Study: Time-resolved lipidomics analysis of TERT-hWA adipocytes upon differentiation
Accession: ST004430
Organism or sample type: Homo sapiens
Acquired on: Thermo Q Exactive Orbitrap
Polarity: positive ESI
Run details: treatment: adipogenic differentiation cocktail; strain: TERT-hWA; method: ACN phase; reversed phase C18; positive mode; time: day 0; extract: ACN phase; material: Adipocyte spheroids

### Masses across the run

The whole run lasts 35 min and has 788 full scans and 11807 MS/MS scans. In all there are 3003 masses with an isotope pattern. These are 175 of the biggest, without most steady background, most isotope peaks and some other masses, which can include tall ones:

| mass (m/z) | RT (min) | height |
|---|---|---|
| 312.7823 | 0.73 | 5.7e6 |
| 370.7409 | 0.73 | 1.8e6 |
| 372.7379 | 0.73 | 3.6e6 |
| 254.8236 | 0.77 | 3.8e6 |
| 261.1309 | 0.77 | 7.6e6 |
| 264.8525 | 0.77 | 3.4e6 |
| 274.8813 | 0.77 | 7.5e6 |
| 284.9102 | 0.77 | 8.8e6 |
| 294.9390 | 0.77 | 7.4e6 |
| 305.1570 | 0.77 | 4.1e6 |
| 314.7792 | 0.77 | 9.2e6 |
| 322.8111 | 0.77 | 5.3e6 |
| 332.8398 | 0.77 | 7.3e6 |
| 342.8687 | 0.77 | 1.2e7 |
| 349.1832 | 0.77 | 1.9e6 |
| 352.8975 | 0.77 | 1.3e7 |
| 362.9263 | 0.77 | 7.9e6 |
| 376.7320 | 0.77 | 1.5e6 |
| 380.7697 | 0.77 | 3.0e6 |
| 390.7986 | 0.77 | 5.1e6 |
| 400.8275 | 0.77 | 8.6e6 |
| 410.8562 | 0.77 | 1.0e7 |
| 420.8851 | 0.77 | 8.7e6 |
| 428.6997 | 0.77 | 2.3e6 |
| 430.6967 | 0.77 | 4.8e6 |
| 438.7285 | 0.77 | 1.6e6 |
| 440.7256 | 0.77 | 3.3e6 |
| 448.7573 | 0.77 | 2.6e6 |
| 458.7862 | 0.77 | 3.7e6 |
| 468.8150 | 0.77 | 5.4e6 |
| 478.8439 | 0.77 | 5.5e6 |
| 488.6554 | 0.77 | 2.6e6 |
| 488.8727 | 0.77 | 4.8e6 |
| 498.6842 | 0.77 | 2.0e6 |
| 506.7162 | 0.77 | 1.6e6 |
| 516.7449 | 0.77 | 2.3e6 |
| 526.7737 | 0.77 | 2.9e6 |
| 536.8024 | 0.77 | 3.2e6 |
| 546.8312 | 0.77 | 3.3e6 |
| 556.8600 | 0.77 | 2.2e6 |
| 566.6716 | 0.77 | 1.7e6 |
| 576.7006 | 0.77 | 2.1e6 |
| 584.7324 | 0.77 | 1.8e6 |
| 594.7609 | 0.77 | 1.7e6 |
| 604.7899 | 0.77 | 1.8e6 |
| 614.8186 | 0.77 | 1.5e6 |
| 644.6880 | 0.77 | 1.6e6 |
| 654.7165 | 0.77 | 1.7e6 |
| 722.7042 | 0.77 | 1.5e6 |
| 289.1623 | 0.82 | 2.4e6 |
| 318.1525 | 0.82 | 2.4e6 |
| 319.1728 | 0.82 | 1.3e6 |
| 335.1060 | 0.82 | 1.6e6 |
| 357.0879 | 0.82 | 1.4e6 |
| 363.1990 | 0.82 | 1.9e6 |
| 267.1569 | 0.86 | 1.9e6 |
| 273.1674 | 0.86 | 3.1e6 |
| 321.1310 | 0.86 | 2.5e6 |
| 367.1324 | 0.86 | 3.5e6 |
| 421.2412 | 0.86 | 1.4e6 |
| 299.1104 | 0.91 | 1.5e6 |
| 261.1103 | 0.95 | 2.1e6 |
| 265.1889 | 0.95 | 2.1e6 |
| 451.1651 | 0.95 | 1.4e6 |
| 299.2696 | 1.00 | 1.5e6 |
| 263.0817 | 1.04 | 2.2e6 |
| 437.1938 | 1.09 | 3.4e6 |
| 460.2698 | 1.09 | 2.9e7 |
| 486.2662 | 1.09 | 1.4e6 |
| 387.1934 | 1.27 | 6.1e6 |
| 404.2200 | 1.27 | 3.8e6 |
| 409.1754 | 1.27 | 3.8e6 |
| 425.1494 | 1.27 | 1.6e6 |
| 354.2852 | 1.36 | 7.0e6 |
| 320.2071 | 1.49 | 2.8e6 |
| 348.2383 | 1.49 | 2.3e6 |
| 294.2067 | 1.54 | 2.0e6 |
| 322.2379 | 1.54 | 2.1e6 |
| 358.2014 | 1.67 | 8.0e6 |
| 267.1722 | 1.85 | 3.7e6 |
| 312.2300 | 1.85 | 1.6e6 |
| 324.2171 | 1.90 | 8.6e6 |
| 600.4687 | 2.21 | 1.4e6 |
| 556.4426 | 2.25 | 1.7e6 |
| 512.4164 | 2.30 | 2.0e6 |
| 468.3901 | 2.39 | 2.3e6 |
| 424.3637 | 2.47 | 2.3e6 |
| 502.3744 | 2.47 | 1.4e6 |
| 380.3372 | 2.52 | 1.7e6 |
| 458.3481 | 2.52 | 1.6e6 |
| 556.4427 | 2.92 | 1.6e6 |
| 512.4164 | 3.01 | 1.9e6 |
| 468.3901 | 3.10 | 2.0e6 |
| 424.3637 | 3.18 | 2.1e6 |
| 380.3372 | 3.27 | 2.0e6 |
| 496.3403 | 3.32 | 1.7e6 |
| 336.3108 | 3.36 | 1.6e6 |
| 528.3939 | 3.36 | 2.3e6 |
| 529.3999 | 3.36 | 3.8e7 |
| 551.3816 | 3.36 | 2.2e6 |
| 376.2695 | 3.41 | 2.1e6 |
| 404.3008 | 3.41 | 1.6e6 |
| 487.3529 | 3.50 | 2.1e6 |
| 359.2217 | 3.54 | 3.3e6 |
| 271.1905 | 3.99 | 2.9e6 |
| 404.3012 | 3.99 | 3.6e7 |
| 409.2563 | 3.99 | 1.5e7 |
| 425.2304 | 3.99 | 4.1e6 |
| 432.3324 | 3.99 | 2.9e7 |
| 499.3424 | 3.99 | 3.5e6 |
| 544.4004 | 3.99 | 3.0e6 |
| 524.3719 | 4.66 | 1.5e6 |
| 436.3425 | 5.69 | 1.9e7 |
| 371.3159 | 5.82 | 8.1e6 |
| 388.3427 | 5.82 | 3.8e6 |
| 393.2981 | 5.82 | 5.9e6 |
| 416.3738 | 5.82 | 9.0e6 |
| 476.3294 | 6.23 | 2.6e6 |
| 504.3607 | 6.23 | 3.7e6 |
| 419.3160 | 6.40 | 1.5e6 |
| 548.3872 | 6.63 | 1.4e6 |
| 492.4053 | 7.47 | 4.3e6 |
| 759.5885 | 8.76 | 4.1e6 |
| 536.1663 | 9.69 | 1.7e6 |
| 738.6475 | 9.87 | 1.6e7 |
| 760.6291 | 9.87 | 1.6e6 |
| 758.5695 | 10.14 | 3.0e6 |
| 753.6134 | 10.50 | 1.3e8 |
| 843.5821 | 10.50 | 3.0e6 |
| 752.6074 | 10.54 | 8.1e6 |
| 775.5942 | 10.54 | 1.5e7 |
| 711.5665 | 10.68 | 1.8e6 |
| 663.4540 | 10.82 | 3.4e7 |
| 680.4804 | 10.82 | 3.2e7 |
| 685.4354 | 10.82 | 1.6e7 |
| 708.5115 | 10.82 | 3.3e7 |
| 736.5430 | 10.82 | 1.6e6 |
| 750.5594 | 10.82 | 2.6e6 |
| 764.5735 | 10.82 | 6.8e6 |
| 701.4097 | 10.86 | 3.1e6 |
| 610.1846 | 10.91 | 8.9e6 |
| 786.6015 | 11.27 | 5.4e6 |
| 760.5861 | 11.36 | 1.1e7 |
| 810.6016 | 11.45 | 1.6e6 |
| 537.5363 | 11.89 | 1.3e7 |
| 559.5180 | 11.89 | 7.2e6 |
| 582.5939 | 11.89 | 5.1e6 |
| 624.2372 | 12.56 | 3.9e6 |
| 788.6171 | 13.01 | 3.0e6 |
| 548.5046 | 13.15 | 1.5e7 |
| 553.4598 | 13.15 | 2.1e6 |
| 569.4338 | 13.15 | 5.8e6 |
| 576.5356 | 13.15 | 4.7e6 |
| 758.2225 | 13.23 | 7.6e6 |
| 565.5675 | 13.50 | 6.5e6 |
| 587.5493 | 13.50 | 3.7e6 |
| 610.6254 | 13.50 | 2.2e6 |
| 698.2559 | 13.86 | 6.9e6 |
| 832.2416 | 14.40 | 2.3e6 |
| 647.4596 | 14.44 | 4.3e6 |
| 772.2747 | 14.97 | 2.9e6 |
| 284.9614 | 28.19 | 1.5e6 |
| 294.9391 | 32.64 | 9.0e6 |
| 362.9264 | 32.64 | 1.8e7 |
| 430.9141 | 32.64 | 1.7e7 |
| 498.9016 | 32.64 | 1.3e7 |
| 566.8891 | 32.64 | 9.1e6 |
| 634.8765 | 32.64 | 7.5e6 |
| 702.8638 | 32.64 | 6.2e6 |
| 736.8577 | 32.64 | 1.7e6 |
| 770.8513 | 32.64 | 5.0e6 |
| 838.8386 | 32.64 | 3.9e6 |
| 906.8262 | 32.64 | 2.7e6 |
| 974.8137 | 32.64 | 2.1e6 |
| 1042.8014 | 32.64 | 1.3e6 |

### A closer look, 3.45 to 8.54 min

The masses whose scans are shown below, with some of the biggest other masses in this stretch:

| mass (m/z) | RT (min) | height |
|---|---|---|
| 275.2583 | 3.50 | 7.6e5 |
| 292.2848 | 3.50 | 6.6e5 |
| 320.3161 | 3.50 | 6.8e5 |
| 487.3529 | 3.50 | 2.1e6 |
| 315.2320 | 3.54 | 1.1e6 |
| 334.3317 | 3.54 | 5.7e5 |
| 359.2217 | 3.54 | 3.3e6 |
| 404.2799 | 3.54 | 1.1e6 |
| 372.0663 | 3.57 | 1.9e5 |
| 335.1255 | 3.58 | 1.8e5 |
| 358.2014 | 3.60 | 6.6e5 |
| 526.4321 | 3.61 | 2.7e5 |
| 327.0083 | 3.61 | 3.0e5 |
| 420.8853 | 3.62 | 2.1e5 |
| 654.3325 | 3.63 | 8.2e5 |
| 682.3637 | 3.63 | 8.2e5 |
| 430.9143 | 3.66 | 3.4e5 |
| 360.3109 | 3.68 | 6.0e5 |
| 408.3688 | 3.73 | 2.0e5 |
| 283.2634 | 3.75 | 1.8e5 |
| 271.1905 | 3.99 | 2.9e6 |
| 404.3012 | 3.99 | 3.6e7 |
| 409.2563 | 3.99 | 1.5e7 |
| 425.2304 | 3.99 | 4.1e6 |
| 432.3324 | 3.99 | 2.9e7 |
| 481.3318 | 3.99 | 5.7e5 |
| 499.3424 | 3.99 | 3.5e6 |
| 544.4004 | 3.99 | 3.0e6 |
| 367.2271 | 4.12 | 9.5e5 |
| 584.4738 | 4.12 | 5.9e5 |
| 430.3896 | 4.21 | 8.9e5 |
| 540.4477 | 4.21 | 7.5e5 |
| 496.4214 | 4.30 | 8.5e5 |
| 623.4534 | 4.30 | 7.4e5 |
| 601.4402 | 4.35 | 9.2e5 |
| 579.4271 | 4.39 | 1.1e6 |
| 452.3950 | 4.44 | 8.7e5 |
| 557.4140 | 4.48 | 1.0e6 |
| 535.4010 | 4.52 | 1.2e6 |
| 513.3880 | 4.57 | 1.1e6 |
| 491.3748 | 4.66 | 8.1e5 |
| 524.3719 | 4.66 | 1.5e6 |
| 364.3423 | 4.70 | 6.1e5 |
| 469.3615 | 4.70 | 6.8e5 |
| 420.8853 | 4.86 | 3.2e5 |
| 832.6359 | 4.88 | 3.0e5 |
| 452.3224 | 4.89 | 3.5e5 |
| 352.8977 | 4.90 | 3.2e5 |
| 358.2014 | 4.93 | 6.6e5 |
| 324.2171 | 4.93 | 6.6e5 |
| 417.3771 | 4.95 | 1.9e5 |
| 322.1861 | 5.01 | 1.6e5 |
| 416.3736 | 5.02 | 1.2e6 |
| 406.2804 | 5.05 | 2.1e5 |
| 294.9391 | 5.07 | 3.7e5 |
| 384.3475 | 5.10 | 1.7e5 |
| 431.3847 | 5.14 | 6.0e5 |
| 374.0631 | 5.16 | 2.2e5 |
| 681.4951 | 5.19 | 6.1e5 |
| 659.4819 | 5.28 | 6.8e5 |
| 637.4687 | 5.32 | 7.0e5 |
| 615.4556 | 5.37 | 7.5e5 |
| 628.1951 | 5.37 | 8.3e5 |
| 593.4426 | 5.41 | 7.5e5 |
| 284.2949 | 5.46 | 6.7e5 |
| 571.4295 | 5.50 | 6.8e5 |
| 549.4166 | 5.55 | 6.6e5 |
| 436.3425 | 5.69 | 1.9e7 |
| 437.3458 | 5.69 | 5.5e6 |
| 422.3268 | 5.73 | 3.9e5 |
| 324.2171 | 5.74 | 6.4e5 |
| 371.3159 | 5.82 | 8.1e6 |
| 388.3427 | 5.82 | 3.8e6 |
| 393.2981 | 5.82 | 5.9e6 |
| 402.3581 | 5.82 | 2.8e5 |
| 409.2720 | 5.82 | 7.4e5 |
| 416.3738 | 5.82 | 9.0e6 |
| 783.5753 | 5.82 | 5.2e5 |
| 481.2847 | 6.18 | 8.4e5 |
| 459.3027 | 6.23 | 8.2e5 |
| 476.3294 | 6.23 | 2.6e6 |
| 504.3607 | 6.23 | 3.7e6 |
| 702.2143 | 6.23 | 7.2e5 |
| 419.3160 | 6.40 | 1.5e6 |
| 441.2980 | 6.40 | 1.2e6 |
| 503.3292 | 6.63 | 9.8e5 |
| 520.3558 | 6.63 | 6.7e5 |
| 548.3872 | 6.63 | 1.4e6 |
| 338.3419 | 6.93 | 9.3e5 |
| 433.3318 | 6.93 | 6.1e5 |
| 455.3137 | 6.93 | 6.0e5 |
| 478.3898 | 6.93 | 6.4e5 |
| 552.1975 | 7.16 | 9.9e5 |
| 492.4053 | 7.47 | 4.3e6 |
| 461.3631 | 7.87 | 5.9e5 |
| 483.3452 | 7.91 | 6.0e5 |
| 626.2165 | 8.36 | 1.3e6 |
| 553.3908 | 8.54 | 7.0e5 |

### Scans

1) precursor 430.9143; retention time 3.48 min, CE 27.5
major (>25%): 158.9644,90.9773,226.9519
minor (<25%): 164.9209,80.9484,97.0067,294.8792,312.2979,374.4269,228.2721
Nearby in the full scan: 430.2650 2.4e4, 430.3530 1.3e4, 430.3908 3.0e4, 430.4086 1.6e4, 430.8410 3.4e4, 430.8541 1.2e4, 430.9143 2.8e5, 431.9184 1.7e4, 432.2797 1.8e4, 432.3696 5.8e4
Reads as salt cluster ion.

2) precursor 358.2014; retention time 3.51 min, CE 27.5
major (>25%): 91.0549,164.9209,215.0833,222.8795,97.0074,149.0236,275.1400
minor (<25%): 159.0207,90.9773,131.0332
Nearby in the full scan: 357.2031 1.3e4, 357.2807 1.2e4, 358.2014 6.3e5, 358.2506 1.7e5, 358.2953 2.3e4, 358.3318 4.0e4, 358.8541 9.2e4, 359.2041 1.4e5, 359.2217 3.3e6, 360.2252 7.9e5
Tentative composition C21H28NO4+. This spectrum alone may not be enough to confirm it. Much of the strong signal is not assigned to this ion.

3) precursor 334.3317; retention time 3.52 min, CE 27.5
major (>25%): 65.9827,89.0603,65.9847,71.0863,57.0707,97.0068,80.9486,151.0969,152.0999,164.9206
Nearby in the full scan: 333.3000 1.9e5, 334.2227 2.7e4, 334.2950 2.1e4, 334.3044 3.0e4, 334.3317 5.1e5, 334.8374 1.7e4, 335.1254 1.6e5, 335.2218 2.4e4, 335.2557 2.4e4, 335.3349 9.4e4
Low-mass fragments fit 89.0603 C4H9O2+. No formula scored well. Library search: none.

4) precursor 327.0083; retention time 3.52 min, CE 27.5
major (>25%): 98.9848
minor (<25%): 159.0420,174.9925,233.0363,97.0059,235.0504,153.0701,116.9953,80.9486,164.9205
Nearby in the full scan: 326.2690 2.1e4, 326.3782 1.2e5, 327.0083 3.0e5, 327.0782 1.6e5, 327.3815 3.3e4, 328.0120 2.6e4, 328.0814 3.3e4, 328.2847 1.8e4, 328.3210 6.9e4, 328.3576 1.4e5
Tentative composition C9H19Cl3O4P+.

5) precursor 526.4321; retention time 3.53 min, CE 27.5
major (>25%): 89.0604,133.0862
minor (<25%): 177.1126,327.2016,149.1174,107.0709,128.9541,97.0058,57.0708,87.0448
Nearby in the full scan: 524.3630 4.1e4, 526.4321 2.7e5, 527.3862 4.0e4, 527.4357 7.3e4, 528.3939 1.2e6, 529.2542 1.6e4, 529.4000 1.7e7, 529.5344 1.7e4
Fragment formulas: 327.2016 C14H31O8+, 149.1174 C7H17O3+, 107.0709 C4H11O3+, 87.0448 C4H7O2+, 57.0708 C4H9+. C27H60NO8+; most likely C27H56O8 as [M+NH4]+. No structure assigned. Class: Organooxygen compounds.
Chance of each structure for C27H56O8 [M+NH4]+:
  0.27 CCCCCCCCCCCCCOCCOCCOCCOCCOCCOCCOCCO
  0.07 CC(C)CCCCCCCCCCOCCOCCOCCOCCOCCOCCOCCO
  0.04 CCCCCCCCCCCC(C)OCCOCCOCCOCCOCCOCCOCCO (in silico)
  0.62 something else

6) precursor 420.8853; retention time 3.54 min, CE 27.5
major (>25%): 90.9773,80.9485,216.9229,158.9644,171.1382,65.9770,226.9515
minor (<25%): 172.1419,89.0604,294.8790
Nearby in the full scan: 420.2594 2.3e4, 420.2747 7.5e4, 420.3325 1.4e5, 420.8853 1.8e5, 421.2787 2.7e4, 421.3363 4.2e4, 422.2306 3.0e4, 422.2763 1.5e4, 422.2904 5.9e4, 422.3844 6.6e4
Reads as inorganic or metal-containing ion.

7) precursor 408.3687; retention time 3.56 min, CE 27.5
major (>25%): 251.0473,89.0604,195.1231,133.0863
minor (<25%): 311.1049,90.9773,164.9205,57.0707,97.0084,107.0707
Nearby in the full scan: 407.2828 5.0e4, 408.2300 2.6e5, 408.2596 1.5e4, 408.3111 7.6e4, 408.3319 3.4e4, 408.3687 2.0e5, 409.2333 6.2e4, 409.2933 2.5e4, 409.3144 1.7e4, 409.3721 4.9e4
Assigned ions: 195.1231 C8H19O5+, 57.0707 C4H9+. Tentative composition C22H50NO5+. The spectrum may be mixed.
Chance of each structure for C22H46O5 [M+NH4]+:
  0.39 2-[2-[2-(2-tetradecoxyethoxy)ethoxy]ethoxy]ethanol, CCCCCCCCCCCCCCOCCOCCOCCOCCO
  0.03 CCCCCCCCCCCCC(C)OCCOCCOCCOCCO (in silico)
  0.58 something else

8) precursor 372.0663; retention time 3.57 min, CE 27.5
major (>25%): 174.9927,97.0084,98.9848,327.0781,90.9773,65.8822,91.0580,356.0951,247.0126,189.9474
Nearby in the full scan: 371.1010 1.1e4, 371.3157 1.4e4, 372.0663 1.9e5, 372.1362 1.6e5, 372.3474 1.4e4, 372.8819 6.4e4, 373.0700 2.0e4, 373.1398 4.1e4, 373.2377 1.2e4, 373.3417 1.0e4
Reads as inorganic or metal-containing ion. A better scan would help confirm this. The spectrum may be mixed.

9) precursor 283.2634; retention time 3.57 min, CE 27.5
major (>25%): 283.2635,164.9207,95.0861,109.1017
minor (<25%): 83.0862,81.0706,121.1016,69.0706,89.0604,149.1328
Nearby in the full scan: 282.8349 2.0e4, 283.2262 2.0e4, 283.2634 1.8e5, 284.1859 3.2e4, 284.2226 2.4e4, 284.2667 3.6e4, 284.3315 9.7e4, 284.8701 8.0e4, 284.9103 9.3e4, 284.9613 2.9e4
Assigned ions: 121.1016 C9H13+, 109.1017 C8H13+, 95.0861 C7H11+, 83.0862 C6H11+, 81.0706 C6H9+, 69.0706 C5H9+. C18H35O2+; most likely C18H34O2 as [M+H]+. No structure assigned.

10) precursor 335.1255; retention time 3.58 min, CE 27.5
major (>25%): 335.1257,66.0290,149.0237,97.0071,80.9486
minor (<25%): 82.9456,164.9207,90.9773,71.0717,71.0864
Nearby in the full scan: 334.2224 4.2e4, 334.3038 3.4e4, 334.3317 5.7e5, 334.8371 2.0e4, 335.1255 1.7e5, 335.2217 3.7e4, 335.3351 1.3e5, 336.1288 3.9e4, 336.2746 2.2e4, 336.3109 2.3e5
The ion is C19H20NaO4+. This ion alone may not settle the call. Much of the strong signal is not assigned to this ion. The spectrum may be mixed.

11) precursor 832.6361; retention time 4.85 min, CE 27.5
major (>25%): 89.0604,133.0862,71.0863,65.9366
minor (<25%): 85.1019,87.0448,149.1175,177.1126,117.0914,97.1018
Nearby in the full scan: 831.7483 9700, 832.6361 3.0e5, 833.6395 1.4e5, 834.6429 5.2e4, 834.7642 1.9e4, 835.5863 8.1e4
Fragment formulas: 133.0862 C6H13O3+, 89.0604 C4H9O2+, 71.0863 C5H11+. Tentatively CCCCCCCCCCCCCCCCOCCOCCOCCOCCOCCOCCOCCOCCOCCOCCOCCOCCOCCO or a related isomer (C42H86O14, [M+NH4]+). Class: Organooxygen compounds.

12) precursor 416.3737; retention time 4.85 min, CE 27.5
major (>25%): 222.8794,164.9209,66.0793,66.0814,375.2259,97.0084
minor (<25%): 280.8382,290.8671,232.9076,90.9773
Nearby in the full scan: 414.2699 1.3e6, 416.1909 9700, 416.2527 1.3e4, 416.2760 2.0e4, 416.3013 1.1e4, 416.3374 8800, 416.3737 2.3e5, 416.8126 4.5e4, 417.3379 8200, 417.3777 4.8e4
Tentative composition C24H50NO4+. A better scan would help confirm this. Much of the strong signal is not assigned to this ion.

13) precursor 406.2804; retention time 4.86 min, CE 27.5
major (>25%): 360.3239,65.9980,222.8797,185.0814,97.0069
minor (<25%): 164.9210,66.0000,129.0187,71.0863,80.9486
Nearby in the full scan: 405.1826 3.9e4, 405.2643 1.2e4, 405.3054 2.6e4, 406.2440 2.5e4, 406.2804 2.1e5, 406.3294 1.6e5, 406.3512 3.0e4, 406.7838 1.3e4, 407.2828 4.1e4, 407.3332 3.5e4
Tentative composition C20H40NO7+. This spectrum alone may not be enough to confirm it. Much of the strong signal is not assigned to this ion. The spectrum may be mixed.

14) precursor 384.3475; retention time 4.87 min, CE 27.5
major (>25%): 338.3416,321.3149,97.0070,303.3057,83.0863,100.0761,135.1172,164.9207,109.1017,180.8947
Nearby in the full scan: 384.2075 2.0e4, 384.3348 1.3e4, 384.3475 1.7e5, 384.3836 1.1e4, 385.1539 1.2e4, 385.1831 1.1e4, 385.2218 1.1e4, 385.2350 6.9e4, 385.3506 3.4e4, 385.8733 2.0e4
Neutral losses: CH2O2 to 338.3416. Peaks explained: 303.3057 C22H39+, 135.1172 C10H15+, 109.1017 C8H13+, 100.0761 C5H10NO+, 83.0863 C6H11+. The ion is C23H46NO3+.

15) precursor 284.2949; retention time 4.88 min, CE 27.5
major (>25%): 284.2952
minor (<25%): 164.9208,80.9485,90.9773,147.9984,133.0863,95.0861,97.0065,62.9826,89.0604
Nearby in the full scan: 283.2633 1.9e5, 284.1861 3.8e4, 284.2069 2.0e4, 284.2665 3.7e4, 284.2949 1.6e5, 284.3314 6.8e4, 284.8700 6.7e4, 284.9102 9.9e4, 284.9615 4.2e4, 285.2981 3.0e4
Tentative composition C18H38NO+. This spectrum alone may not be enough to confirm it. The spectrum may be mixed.

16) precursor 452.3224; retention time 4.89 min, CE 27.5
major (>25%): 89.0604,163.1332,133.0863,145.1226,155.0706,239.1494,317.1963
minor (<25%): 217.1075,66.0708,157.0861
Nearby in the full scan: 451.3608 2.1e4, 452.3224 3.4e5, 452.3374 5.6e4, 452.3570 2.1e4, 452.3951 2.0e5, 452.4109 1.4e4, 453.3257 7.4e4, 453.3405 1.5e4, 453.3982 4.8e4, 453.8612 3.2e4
Peaks explained: 163.1332 C8H19O3+, 145.1226 C8H17O2+, 133.0863 C6H13O3+, 89.0604 C4H9O2+. Likely Bis[2-(2-butoxyethoxy)ethyl] hexandioate, CCCCOCCOCCOC(=O)CCCCC(=O)OCCOCCOCCCC (C22H42O8, [M+NH4]+).
Chance of each structure for C22H42O8 [M+NH4]+:
  0.71 Bis[2-(2-butoxyethoxy)ethyl] hexandioate, CCCCOCCOCCOC(=O)CCCCC(=O)OCCOCCOCCCC
  0.29 something else

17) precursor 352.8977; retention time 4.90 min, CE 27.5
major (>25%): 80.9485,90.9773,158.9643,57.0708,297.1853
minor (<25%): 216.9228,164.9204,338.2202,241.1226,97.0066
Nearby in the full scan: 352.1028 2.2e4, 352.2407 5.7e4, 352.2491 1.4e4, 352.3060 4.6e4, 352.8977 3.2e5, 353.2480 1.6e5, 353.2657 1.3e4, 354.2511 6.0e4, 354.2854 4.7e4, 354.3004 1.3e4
Reads as inorganic or metal-containing ion.

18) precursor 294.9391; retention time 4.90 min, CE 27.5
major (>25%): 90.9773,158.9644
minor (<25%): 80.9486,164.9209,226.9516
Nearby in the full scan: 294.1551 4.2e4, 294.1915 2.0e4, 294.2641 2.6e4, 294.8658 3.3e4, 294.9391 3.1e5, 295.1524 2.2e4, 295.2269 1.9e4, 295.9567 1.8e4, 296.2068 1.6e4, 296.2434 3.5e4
Reads as salt cluster ion.

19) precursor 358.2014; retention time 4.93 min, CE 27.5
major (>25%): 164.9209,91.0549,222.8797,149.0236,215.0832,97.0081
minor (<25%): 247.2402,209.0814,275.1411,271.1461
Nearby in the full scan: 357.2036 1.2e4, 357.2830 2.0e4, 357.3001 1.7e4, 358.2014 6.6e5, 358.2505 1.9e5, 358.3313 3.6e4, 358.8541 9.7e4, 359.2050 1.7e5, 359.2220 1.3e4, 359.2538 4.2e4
Tentative composition C21H28NO4+. This spectrum alone may not be enough to confirm it. Much of the strong signal is not assigned to this ion.

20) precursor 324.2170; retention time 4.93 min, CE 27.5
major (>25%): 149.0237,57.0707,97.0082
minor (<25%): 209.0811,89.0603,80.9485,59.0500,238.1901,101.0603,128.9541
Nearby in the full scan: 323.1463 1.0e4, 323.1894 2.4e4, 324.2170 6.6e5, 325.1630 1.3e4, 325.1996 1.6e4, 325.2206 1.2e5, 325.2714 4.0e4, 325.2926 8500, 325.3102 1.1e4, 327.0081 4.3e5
Assigned ions: 209.0811 C11H13O4+, 149.0237 C8H5O3+, 101.0603 C5H9O2+, 59.0500 C3H7O+, 57.0707 C4H9+. Tentative composition C18H30NO4+. Class: Benzene and substituted derivatives.

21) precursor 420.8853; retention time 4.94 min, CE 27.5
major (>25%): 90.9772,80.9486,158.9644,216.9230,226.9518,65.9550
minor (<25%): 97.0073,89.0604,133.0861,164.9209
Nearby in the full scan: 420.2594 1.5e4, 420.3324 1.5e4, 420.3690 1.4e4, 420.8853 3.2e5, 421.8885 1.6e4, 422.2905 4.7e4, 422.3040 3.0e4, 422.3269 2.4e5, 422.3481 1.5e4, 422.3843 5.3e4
Reads as inorganic or metal-containing ion.

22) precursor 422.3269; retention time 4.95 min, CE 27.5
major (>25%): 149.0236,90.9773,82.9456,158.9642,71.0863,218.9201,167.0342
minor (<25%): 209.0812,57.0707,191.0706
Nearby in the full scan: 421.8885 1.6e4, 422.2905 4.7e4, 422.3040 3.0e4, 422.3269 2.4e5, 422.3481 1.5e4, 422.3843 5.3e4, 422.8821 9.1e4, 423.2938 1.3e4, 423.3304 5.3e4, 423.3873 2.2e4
Fragment formulas: 209.0812 C11H13O4+, 167.0342 C8H7O4+, 149.0236 C8H5O3+, 71.0863 C5H11+. C25H44NO4+; most likely C25H40O4 as [M+NH4]+. No structure assigned. Much of the strong signal is not assigned to this ion.

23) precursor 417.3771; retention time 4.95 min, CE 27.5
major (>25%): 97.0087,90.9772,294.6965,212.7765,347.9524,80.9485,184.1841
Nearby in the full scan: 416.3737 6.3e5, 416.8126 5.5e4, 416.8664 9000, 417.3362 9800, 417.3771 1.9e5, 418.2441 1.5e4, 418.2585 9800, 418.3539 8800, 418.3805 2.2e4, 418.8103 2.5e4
Tentative composition C24H50NO4+. What was isolated is the M+1 isotope of that ion.

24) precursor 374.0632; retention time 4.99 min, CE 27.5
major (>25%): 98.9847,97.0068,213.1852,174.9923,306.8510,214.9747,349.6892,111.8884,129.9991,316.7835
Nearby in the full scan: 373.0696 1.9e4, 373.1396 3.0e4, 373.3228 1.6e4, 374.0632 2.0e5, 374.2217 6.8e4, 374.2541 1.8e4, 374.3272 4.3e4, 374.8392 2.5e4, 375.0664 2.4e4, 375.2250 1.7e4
Reads as inorganic or metal-containing ion. A better scan would help confirm this.

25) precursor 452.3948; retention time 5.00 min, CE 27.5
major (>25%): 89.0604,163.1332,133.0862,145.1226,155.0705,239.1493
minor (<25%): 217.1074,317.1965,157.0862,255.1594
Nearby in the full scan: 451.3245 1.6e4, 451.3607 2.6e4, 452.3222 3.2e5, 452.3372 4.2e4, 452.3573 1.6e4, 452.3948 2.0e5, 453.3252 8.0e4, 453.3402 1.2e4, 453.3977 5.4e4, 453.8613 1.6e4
Fragments: 163.1332 C8H19O3+, 145.1226 C8H17O2+. C24H54NO6+; most likely C24H50O6 as [M+NH4]+. No structure assigned. The spectrum may be mixed.
Chance of each structure for C24H50O6 [M+NH4]+:
  0.19 CCCCCCCCCCCCCCOCCOCCOCCOCCOCCO
  0.09 CCCCCCCCCCOCCOCCOCCOCCOCCOCCCC
  0.72 something else

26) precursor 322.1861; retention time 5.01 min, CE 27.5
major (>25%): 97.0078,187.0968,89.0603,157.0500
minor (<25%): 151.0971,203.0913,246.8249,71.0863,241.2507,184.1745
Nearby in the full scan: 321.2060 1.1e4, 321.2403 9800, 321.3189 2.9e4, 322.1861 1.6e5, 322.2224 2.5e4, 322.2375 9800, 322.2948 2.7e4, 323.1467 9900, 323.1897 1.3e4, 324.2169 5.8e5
Low-mass fragments fit 151.0971 C6H15O4+, 89.0603 C4H9O2+. No formula scored well. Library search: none.

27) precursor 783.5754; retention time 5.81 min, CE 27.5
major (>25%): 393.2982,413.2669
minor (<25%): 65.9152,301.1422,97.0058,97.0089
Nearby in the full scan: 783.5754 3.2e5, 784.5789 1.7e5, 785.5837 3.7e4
C46H80NaO8+; most likely C46H80O8 as [M+Na]+. No structure assigned. A better scan would help confirm this.

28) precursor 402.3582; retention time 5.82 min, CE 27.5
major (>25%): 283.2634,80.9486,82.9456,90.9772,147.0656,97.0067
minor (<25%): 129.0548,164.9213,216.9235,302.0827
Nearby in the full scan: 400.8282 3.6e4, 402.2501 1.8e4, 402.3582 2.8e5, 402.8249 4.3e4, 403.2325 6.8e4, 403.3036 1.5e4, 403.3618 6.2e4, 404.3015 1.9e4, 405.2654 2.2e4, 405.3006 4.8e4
Tentative composition C23H48NO4+. A better scan would help confirm this. Much of the strong signal is not assigned to this ion.

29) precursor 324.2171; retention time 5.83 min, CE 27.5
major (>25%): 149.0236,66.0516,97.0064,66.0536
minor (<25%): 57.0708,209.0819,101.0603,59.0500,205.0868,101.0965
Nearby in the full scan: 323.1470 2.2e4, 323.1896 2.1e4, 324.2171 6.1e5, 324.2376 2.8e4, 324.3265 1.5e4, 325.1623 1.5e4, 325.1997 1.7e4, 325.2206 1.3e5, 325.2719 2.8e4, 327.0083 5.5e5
Peaks explained: 209.0819 C11H13O4+, 149.0236 C8H5O3+, 101.0965 C6H13O+, 101.0603 C5H9O2+, 59.0500 C3H7O+, 57.0708 C4H9+. Tentative composition C18H30NO4+. Class: Benzene and substituted derivatives.

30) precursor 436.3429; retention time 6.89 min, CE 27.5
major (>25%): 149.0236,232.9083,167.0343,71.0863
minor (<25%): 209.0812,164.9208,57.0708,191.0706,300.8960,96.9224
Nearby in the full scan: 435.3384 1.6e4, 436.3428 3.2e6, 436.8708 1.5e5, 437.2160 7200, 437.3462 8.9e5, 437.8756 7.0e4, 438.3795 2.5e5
Assigned ions: 167.0343 C8H7O4+, 149.0236 C8H5O3+, 71.0863 C5H11+. Tentatively Diisononyl phthalate, CC(C)CCCCCCOC(=O)c1ccccc1C(=O)OCCCCCCC(C)C or a related isomer (C26H42O4, [M+NH4]+). Class: Benzene and substituted derivatives.
Chance of each structure for C26H42O4 [M+NH4]+:
  0.27 Diisononyl phthalate, CC(C)CCCCCCOC(=O)c1ccccc1C(=O)OCCCCCCC(C)C
  0.03 3-O-pentadecyl 1-O-propyl benzene-1,3-dicarboxylate, CCCCCCCCCCCCCCCOC(=O)c1cccc(C(=O)OCCC)c1
  0.03 Dinonyl phthalate, CCCCCCCCCOC(=O)c1ccccc1C(=O)OCCCCCCCCC
  0.03 Octyl decyl phthalate, CCCCCCCCCCOC(=O)c1ccccc1C(=O)OCCCCCCCC
  0.64 something else

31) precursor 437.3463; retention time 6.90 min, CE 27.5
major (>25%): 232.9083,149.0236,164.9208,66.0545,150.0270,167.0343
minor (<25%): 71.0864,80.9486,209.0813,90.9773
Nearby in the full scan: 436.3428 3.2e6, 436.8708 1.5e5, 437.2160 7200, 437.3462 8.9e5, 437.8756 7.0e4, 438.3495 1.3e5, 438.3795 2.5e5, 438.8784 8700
The ion is C26H46NO4+. What was isolated is the M+1 isotope of that ion.

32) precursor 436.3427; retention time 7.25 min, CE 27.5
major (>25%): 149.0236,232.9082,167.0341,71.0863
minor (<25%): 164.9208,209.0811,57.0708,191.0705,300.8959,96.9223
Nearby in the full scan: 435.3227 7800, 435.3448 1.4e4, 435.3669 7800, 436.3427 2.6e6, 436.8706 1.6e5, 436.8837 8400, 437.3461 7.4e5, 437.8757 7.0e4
Fragments: 167.0341 C8H7O4+, 149.0236 C8H5O3+, 71.0863 C5H11+. Tentatively Diisononyl phthalate, CC(C)CCCCCCOC(=O)c1ccccc1C(=O)OCCCCCCC(C)C or a related isomer (C26H42O4, [M+NH4]+). Class: Benzene and substituted derivatives.
Chance of each structure for C26H42O4 [M+NH4]+:
  0.27 Diisononyl phthalate, CC(C)CCCCCCOC(=O)c1ccccc1C(=O)OCCCCCCC(C)C
  0.03 3-O-pentadecyl 1-O-propyl benzene-1,3-dicarboxylate, CCCCCCCCCCCCCCCOC(=O)c1cccc(C(=O)OCCC)c1
  0.03 Dinonyl phthalate, CCCCCCCCCOC(=O)c1ccccc1C(=O)OCCCCCCCCC
  0.03 Octyl decyl phthalate, CCCCCCCCCCOC(=O)c1ccccc1C(=O)OCCCCCCCC
  0.64 something else

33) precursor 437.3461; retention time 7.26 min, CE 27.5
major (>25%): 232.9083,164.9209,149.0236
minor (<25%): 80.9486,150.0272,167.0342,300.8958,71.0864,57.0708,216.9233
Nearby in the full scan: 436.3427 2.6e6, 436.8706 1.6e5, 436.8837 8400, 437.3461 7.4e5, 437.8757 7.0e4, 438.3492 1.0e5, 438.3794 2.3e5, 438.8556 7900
The ion is C26H46NO4+. What was isolated is the M+1 isotope of that ion.

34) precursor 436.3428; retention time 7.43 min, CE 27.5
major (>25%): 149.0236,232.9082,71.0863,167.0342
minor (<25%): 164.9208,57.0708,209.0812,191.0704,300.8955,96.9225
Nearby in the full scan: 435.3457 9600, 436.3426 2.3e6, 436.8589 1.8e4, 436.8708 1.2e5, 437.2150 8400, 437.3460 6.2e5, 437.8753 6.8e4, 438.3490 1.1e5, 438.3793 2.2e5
Tentatively Diisononyl phthalate, CC(C)CCCCCCOC(=O)c1ccccc1C(=O)OCCCCCCC(C)C or a related isomer (C26H42O4, [M+NH4]+). Class: Benzene and substituted derivatives.
Chance of each structure for C26H42O4 [M+NH4]+:
  0.27 Diisononyl phthalate, CC(C)CCCCCCOC(=O)c1ccccc1C(=O)OCCCCCCC(C)C
  0.03 3-O-pentadecyl 1-O-propyl benzene-1,3-dicarboxylate, CCCCCCCCCCCCCCCOC(=O)c1cccc(C(=O)OCCC)c1
  0.03 Dinonyl phthalate, CCCCCCCCCOC(=O)c1ccccc1C(=O)OCCCCCCCCC
  0.03 Octyl decyl phthalate, CCCCCCCCCCOC(=O)c1ccccc1C(=O)OCCCCCCCC
  0.64 something else

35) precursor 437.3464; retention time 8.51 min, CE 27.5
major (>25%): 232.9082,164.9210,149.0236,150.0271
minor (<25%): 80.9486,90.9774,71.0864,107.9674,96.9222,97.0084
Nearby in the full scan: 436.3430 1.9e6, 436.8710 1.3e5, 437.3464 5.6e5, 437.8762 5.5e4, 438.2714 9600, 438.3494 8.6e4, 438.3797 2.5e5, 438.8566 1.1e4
The ion is C26H46NO4+. What was isolated is the M+1 isotope of that ion.

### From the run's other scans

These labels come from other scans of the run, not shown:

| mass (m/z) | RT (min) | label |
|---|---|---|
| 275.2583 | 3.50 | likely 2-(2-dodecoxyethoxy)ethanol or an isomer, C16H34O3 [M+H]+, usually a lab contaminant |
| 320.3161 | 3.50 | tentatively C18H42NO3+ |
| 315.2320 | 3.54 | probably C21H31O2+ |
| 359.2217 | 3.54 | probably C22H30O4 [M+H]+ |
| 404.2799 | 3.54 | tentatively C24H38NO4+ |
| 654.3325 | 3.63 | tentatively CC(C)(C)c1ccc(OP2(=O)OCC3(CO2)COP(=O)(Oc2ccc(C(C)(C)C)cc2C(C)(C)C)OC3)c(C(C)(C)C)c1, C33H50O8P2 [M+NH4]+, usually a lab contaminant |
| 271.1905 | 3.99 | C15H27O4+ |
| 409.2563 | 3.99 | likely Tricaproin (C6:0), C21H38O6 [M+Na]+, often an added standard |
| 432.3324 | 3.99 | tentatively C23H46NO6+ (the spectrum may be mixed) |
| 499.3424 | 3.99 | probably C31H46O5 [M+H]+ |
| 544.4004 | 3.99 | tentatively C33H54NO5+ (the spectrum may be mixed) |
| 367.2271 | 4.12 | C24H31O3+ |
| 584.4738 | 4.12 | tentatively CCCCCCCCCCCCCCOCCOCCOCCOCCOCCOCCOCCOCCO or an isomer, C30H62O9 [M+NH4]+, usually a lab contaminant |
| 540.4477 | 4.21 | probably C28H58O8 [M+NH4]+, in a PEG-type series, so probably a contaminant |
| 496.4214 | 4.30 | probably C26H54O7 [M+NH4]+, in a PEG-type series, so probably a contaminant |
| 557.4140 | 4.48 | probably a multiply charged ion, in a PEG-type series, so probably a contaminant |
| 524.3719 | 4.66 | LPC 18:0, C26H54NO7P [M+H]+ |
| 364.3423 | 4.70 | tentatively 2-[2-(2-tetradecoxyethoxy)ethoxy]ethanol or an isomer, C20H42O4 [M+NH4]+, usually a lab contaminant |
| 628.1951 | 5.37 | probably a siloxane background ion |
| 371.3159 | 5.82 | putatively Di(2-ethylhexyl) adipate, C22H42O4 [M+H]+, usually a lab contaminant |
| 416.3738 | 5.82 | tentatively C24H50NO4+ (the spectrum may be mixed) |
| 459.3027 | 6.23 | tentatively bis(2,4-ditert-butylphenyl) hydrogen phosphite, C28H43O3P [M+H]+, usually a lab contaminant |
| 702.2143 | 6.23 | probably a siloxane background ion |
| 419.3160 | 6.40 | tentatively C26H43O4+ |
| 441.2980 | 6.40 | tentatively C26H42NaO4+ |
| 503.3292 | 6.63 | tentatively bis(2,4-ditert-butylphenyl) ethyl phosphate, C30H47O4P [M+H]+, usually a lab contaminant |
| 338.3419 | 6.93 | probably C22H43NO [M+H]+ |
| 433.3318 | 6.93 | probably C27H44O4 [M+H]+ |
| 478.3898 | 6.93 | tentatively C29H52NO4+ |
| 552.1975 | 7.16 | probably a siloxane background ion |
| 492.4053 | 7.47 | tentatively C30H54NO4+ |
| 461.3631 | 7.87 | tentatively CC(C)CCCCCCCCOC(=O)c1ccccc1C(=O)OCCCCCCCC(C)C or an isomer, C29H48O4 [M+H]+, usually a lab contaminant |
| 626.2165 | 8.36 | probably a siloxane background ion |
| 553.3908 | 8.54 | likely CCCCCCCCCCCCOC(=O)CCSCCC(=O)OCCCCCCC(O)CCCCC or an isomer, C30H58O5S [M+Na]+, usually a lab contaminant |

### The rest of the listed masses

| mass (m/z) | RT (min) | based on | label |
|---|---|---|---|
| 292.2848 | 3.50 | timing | probably [M+NH4]+ of the molecule that gives 275.2583 (likely 2-(2-dodecoxyethoxy)ethanol or an isomer), usually a lab contaminant |
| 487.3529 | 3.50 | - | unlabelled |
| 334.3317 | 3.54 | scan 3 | unlabelled |
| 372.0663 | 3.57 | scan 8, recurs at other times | probably an inorganic or metal-containing ion (perhaps background, or a peak's tail) |
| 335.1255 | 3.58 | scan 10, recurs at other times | probably C19H20NaO4+ (the spectrum may be mixed) (perhaps background, or a peak's tail) |
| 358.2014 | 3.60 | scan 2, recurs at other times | tentatively C21H28NO4+ (the spectrum may be mixed) (perhaps background, or a peak's tail) |
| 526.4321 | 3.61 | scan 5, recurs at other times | probably C27H56O8 [M+NH4]+ (perhaps background, or a peak's tail) |
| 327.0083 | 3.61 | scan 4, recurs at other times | tentatively C9H19Cl3O4P+ (perhaps background, or a peak's tail) |
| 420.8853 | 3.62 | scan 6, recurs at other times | probably an inorganic or metal-containing ion (perhaps background, or a peak's tail) |
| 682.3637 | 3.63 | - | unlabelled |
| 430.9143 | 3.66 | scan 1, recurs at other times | probably a salt cluster ion (perhaps background, or a peak's tail) |
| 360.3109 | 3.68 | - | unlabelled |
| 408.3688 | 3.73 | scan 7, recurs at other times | tentatively C22H50NO5+ (the spectrum may be mixed) (perhaps background, or a peak's tail) |
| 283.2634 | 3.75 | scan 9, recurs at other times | probably C18H34O2 [M+H]+ (perhaps background, or a peak's tail) |
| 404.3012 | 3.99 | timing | probably [M+NH4]+ of the molecule that gives 409.2563 (likely Tricaproin (C6:0)), often an added standard |
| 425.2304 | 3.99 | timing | probably [M+K]+ of the molecule that gives 409.2563 (likely Tricaproin (C6:0)), often an added standard |
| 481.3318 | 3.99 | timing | probably [M+H-H2O]+ of the molecule that gives 499.3424 (C31H46O5) |
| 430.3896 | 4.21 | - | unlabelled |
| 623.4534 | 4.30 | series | probably a PEG-type polymer or detergent, in a series 44.026 Da apart in neutral mass |
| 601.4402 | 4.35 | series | probably a PEG-type polymer or detergent, in a series 44.026 Da apart in neutral mass |
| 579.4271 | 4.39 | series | probably a PEG-type polymer or detergent, in a series 44.026 Da apart in neutral mass |
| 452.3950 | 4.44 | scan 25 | probably C24H50O6 [M+NH4]+ (the spectrum may be mixed), in a PEG-type series, so probably a contaminant |
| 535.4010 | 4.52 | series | probably a PEG-type polymer or detergent, in a series 44.026 Da apart in neutral mass |
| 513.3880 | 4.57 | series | probably a PEG-type polymer or detergent, in a series 44.026 Da apart in neutral mass |
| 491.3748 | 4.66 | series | probably a PEG-type polymer or detergent, in a series 44.026 Da apart in neutral mass |
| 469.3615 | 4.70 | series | probably a PEG-type polymer or detergent, in a series 44.026 Da apart in neutral mass |
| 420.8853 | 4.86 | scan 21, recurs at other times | probably an inorganic or metal-containing ion (perhaps background, or a peak's tail) |
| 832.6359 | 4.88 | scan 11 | tentatively CCCCCCCCCCCCCCCCOCCOCCOCCOCCOCCOCCOCCOCCOCCOCCOCCOCCOCCO or an isomer, C42H86O14 [M+NH4]+, usually a lab contaminant |
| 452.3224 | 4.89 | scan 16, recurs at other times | likely Bis[2-(2-butoxyethoxy)ethyl] hexandioate, C22H42O8 [M+NH4]+, usually a lab contaminant (perhaps background, or a peak's tail) |
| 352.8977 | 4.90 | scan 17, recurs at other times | probably an inorganic or metal-containing ion (perhaps background, or a peak's tail) |
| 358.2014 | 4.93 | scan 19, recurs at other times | tentatively C21H28NO4+ (the spectrum may be mixed) (perhaps background, or a peak's tail) |
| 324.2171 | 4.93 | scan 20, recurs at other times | tentatively C18H30NO4+ (perhaps background, or a peak's tail) |
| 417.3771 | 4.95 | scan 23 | perhaps an isotope peak of C24H50NO4+ |
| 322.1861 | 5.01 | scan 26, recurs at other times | unlabelled (perhaps background, or a peak's tail) |
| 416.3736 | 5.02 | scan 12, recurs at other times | tentatively C24H50NO4+ (the spectrum may be mixed) (perhaps background, or a peak's tail) |
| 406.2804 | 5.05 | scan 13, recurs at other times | tentatively C20H40NO7+ (the spectrum may be mixed) (perhaps background, or a peak's tail) |
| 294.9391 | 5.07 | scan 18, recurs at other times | probably a salt cluster ion (perhaps background, or a peak's tail) |
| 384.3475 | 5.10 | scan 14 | C23H46NO3+ |
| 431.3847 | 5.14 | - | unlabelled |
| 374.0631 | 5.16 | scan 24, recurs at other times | probably an inorganic or metal-containing ion (perhaps background, or a peak's tail) |
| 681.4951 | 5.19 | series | probably a PEG-type polymer or detergent, in a series 44.026 Da apart in neutral mass |
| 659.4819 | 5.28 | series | probably a PEG-type polymer or detergent, in a series 44.026 Da apart in neutral mass |
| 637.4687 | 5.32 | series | probably a PEG-type polymer or detergent, in a series 44.026 Da apart in neutral mass |
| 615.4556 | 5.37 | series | probably a PEG-type polymer or detergent, in a series 44.026 Da apart in neutral mass |
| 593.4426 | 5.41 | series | probably a PEG-type polymer or detergent, in a series 44.026 Da apart in neutral mass |
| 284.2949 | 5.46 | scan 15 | tentatively C18H38NO+ (the spectrum may be mixed) |
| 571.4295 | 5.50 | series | probably a PEG-type polymer or detergent, in a series 44.026 Da apart in neutral mass |
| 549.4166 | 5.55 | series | probably a PEG-type polymer or detergent, in a series 44.026 Da apart in neutral mass |
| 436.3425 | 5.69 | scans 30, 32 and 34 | tentatively Diisononyl phthalate or an isomer, C26H42O4 [M+NH4]+, usually a lab contaminant |
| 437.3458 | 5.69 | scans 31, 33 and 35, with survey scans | probably an isotope peak of 436.3425 |
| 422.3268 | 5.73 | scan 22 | probably C25H40O4 [M+NH4]+ (the spectrum may be mixed) |
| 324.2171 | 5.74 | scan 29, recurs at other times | tentatively C18H30NO4+ (perhaps background, or a peak's tail) |
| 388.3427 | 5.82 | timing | probably [M+NH4]+ of the molecule that gives 371.3159 (putatively Di(2-ethylhexyl) adipate), usually a lab contaminant |
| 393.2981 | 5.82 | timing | probably [M+Na]+ of the molecule that gives 371.3159 (putatively Di(2-ethylhexyl) adipate), usually a lab contaminant |
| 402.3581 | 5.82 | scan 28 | tentatively C23H48NO4+ (the spectrum may be mixed) |
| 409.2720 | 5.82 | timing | probably [M+K]+ of the molecule that gives 371.3159 (putatively Di(2-ethylhexyl) adipate), usually a lab contaminant |
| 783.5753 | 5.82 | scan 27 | probably C46H80O8 [M+Na]+ |
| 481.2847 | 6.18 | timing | probably [M+Na]+ of the molecule that gives 459.3027 (C28H43O3P), usually a lab contaminant |
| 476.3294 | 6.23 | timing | probably [M+NH4]+ of the molecule that gives 459.3027 (C28H43O3P), usually a lab contaminant |
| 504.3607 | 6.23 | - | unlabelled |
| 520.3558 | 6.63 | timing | probably [M+NH4]+ of the molecule that gives 503.3292 (tentatively bis(2,4-ditert-butylphenyl) ethyl phosphate), usually a lab contaminant |
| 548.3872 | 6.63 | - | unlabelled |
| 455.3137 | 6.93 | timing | probably [M+Na]+ of the molecule that gives 433.3318 (C27H44O4) |
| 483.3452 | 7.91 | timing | probably [M+Na]+ of the molecule that gives 461.3631 (C29H48O4), usually a lab contaminant |

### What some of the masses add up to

- At 3.50 min, 2 masses probably come from one molecule, likely 2-(2-dodecoxyethoxy)ethanol or an isomer (C16H34O3), usually a lab contaminant: 275.2583 [M+H]+ and 292.2848 [M+NH4]+.
- At 3.99 min, 3 masses probably come from one molecule, likely Tricaproin (C6:0) (C21H38O6), often an added standard: 409.2563 [M+Na]+, 404.3012 [M+NH4]+ and 425.2304 [M+K]+.
- At 3.99 min, 2 masses probably come from one molecule, C31H46O5: 499.3424 [M+H]+ and 481.3318 [M+H-H2O]+.
- At 5.82 min, 4 masses probably come from one molecule, putatively Di(2-ethylhexyl) adipate (C22H42O4), usually a lab contaminant: 371.3159 [M+H]+, 393.2981 [M+Na]+, 388.3427 [M+NH4]+ and 409.2720 [M+K]+.
- At 6.23 min, 3 masses probably come from one molecule, tentatively bis(2,4-ditert-butylphenyl) hydrogen phosphite (C28H43O3P), usually a lab contaminant: 459.3027 [M+H]+, 481.2847 [M+Na]+ and 476.3294 [M+NH4]+.
- At 6.63 min, 2 masses probably come from one molecule, tentatively bis(2,4-ditert-butylphenyl) ethyl phosphate (C30H47O4P), usually a lab contaminant: 503.3292 [M+H]+ and 520.3558 [M+NH4]+.
- At 6.93 min, 2 masses probably come from one molecule, C27H44O4: 433.3318 [M+H]+ and 455.3137 [M+Na]+.
- At 7.87 min, 2 masses probably come from one molecule, tentatively CC(C)CCCCCCCCOC(=O)c1ccccc1C(=O)OCCCCCCCC(C)C or an isomer (C29H48O4), usually a lab contaminant: 461.3631 [M+H]+ and 483.3452 [M+Na]+.